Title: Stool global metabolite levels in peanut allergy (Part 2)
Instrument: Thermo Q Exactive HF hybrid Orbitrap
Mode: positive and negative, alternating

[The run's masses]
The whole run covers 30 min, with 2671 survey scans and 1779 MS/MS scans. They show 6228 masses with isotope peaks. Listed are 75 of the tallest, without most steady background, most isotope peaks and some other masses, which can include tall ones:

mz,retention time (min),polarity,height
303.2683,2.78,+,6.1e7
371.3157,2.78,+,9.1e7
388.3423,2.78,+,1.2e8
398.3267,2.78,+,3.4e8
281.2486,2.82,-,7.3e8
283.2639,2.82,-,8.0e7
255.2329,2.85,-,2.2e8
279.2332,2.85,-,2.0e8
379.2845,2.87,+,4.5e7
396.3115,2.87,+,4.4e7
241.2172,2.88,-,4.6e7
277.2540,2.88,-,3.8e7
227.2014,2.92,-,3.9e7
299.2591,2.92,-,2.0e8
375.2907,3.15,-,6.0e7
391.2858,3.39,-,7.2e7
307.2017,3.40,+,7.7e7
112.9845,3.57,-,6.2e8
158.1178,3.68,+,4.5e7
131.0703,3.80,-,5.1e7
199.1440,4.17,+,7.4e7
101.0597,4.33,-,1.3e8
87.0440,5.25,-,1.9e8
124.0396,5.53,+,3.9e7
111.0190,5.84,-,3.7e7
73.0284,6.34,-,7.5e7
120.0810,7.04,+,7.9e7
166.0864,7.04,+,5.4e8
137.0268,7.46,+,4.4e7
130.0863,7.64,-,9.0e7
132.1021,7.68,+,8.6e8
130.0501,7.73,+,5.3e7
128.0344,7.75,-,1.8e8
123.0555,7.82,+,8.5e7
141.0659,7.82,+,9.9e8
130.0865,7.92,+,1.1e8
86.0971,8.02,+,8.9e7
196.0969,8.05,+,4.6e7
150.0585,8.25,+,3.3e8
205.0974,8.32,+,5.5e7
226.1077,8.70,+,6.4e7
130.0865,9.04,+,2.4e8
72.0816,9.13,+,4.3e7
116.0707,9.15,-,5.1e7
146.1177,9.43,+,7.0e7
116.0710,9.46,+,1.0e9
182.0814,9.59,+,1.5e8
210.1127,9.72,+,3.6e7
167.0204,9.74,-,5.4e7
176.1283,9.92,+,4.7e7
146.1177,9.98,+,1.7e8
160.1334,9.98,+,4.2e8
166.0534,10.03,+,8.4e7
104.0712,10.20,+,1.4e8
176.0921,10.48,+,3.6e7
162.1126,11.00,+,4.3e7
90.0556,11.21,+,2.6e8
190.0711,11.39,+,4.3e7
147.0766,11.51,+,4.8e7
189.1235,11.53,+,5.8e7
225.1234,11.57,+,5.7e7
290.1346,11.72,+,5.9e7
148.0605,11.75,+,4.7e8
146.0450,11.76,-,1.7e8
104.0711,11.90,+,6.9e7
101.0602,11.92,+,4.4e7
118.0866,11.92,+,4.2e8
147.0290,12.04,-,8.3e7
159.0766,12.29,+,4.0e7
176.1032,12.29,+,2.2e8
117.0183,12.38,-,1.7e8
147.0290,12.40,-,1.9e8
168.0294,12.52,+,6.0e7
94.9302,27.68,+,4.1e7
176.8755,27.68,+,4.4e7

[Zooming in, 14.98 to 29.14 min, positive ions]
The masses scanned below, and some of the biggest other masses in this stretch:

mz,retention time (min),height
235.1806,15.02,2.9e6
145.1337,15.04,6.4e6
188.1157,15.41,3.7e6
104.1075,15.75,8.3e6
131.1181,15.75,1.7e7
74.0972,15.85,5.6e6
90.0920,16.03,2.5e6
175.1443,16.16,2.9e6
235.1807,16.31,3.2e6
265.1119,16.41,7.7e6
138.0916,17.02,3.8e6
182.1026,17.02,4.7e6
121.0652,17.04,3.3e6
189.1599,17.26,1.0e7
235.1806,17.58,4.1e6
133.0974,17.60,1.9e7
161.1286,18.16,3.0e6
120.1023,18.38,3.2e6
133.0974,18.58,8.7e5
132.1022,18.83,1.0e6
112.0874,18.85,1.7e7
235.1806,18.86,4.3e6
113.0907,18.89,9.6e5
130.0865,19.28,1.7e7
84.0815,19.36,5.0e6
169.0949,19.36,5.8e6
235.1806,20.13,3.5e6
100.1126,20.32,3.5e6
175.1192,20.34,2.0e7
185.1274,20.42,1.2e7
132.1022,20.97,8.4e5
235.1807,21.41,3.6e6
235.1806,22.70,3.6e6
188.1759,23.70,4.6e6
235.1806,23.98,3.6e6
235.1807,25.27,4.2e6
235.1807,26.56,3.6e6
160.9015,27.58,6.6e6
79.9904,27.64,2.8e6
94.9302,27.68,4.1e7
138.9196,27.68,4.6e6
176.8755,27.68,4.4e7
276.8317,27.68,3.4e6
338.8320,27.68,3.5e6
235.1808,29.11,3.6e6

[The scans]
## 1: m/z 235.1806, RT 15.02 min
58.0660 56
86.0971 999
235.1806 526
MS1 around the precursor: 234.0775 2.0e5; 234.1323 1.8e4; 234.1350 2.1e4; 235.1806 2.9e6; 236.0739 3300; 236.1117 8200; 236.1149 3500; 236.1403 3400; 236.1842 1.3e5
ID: Likely formula C14H22N2O ([M+H]+, ion C14H23N2O+).
Peaks: m/z 58.0660 C3H8N+; m/z 86.0971 C5H12N+; m/z 235.1806 C14H23N2O+ precursor

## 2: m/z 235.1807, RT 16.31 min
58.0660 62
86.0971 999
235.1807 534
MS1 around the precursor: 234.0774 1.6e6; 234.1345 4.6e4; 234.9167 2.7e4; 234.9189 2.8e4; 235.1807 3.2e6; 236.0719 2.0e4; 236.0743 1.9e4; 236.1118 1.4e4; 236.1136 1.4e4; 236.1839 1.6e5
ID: Likely formula C14H22N2O ([M+H]+, ion C14H23N2O+).
Peaks: m/z 58.0660 C3H8N+; m/z 86.0971 C5H12N+; m/z 235.1807 C14H23N2O+ precursor

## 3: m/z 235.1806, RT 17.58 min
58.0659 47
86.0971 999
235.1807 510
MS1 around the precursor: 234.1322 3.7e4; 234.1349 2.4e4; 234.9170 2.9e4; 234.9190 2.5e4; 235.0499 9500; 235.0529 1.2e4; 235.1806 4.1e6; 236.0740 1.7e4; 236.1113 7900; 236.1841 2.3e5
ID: Likely formula C14H22N2O ([M+H]+, ion C14H23N2O+).
Peaks: m/z 58.0659 C3H8N+; m/z 86.0971 C5H12N+; m/z 235.1807 C14H23N2O+ precursor

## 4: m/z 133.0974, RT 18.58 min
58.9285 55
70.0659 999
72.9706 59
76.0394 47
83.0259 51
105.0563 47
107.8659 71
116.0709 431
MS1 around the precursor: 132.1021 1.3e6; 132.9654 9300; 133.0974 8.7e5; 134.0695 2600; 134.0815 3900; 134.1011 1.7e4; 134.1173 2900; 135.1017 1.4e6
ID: Likely formula C5H12N2O2 ([M+H]+, ion C5H13N2O2+). Likely class: Carboxylic acids and derivatives.
Structure candidates for C5H12N2O2 [M+H]+, most likely first: Ornithine, NCCCC(N)C(=O)O (29%); other (71%)
Peaks: m/z 70.0659 C4H8N+; m/z 76.0394 C2H6NO2+; m/z 116.0709 C5H10NO2+

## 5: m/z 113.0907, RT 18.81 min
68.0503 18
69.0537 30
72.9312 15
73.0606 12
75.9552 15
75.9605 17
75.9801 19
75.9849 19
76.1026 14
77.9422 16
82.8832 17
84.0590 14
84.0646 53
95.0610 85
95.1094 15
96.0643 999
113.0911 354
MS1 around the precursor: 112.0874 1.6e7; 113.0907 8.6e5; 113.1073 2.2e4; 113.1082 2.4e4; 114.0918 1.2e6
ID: Mass differences fit NH3 to 96.0643.

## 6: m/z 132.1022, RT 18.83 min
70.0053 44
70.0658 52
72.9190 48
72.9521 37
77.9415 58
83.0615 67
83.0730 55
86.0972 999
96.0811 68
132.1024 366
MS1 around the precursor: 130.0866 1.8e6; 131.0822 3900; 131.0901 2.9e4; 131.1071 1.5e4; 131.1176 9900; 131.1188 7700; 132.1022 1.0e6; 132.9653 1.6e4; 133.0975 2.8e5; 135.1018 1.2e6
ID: Ion formula C6H14NO2+; adduct and structure open. Likely class: Carboxylic acids and derivatives.
Peaks: m/z 70.0658 C4H8N+; m/z 86.0972 C5H12N+; m/z 96.0811 C6H10N+; m/z 132.1024 C6H14NO2+ precursor

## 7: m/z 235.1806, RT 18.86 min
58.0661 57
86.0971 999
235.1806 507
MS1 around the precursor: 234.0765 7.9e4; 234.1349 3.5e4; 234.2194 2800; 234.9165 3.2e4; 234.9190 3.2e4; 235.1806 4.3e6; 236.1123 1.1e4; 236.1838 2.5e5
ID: Likely formula C14H22N2O ([M+H]+, ion C14H23N2O+).
Peaks: m/z 58.0661 C3H8N+; m/z 86.0971 C5H12N+; m/z 235.1806 C14H23N2O+ precursor

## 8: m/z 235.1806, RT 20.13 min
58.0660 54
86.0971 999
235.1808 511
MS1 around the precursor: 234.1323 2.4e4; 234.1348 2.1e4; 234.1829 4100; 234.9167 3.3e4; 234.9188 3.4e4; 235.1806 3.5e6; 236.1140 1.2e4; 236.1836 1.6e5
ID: Likely formula C14H22N2O ([M+H]+, ion C14H23N2O+).
Peaks: m/z 58.0660 C3H8N+; m/z 86.0971 C5H12N+; m/z 235.1808 C14H23N2O+ precursor

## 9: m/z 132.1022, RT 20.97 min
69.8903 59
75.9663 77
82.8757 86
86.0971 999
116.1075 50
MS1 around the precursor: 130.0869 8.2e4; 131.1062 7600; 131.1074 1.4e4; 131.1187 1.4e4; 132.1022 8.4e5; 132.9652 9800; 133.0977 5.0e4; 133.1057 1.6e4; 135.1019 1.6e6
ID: Likely formula C6H13NO2 ([M+H]+, ion C6H14NO2+). Likely class: Carboxylic acids and derivatives.
Structure candidates for C6H13NO2 [M+H]+, most likely first: Isoleucine, CCC(C)C(N)C(=O)O (27%); Leucine, CC(C)CC(N)C(=O)O (6%); other (67%)
Peaks: m/z 86.0971 C5H12N+

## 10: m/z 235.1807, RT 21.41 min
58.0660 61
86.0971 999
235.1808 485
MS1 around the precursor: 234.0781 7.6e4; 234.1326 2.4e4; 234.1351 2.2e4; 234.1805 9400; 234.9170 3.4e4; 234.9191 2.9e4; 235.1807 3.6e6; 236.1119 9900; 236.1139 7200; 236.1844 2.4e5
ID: Likely formula C14H22N2O ([M+H]+, ion C14H23N2O+).
Peaks: m/z 58.0660 C3H8N+; m/z 86.0971 C5H12N+; m/z 235.1808 C14H23N2O+ precursor

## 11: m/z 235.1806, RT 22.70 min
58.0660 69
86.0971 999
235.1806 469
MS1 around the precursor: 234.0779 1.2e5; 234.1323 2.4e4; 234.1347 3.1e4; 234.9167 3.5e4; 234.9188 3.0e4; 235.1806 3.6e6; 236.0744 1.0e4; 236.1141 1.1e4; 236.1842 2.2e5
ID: Likely formula C14H22N2O ([M+H]+, ion C14H23N2O+).
Peaks: m/z 58.0660 C3H8N+; m/z 86.0971 C5H12N+; m/z 235.1806 C14H23N2O+ precursor

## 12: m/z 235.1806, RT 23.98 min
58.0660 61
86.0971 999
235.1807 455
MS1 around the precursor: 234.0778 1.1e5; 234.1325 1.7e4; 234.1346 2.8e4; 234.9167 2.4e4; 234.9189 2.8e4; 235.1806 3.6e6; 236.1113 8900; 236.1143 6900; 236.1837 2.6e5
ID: Likely formula C14H22N2O ([M+H]+, ion C14H23N2O+).
Peaks: m/z 58.0660 C3H8N+; m/z 86.0971 C5H12N+; m/z 235.1807 C14H23N2O+ precursor

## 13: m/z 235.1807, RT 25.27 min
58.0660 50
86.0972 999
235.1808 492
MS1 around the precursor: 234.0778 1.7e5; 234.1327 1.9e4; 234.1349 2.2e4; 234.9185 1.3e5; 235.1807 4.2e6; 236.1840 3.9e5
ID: Likely formula C14H22N2O ([M+H]+, ion C14H23N2O+).
Peaks: m/z 58.0660 C3H8N+; m/z 86.0972 C5H12N+; m/z 235.1808 C14H23N2O+ precursor

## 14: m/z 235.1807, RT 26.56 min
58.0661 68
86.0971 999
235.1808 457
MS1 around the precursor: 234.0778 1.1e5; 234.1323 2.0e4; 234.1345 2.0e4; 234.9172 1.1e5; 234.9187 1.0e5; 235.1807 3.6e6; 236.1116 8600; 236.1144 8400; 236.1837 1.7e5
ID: Likely formula C14H22N2O ([M+H]+, ion C14H23N2O+).
Peaks: m/z 58.0661 C3H8N+; m/z 86.0971 C5H12N+; m/z 235.1808 C14H23N2O+ precursor

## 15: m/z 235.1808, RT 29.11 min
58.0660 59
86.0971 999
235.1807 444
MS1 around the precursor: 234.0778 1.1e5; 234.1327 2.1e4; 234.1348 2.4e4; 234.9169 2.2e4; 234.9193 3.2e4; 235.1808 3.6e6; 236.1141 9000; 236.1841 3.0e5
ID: Likely formula C14H22N2O ([M+H]+, ion C14H23N2O+).
Peaks: m/z 58.0660 C3H8N+; m/z 86.0971 C5H12N+; m/z 235.1807 C14H23N2O+ precursor

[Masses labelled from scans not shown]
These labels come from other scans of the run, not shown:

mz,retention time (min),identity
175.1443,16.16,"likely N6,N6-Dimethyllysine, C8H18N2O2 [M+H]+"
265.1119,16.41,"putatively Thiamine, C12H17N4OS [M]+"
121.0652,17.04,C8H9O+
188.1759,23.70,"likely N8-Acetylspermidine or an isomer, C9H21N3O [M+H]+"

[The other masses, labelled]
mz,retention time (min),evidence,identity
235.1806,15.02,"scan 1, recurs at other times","probably C14H22N2O [M+H]+ (perhaps background, or a peak's tail)"
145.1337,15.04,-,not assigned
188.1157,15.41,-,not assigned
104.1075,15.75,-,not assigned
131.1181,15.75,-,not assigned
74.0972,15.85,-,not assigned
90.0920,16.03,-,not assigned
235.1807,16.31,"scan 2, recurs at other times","probably C14H22N2O [M+H]+ (perhaps background, or a peak's tail)"
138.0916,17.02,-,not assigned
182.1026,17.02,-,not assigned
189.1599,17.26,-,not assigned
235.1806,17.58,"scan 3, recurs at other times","probably C14H22N2O [M+H]+ (perhaps background, or a peak's tail)"
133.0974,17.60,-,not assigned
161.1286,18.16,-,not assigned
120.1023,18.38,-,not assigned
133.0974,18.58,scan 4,probably C5H12N2O2 [M+H]+
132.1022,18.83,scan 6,C6H14NO2+
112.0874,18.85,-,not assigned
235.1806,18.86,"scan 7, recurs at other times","probably C14H22N2O [M+H]+ (perhaps background, or a peak's tail)"
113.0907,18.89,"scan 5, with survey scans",probably an isotope peak of 112.0874
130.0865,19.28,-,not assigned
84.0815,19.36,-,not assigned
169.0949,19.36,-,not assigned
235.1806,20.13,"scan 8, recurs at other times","probably C14H22N2O [M+H]+ (perhaps background, or a peak's tail)"
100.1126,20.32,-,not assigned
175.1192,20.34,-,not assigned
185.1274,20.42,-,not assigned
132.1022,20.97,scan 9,probably C6H13NO2 [M+H]+
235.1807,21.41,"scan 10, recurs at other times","probably C14H22N2O [M+H]+ (perhaps background, or a peak's tail)"
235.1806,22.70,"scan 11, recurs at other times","probably C14H22N2O [M+H]+ (perhaps background, or a peak's tail)"
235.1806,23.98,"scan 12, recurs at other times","probably C14H22N2O [M+H]+ (perhaps background, or a peak's tail)"
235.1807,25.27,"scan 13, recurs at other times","probably C14H22N2O [M+H]+ (perhaps background, or a peak's tail)"
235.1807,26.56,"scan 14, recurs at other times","probably C14H22N2O [M+H]+ (perhaps background, or a peak's tail)"
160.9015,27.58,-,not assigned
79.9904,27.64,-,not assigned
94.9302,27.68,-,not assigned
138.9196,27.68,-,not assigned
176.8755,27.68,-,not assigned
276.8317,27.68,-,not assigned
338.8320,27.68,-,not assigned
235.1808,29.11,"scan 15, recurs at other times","probably C14H22N2O [M+H]+ (perhaps background, or a peak's tail)"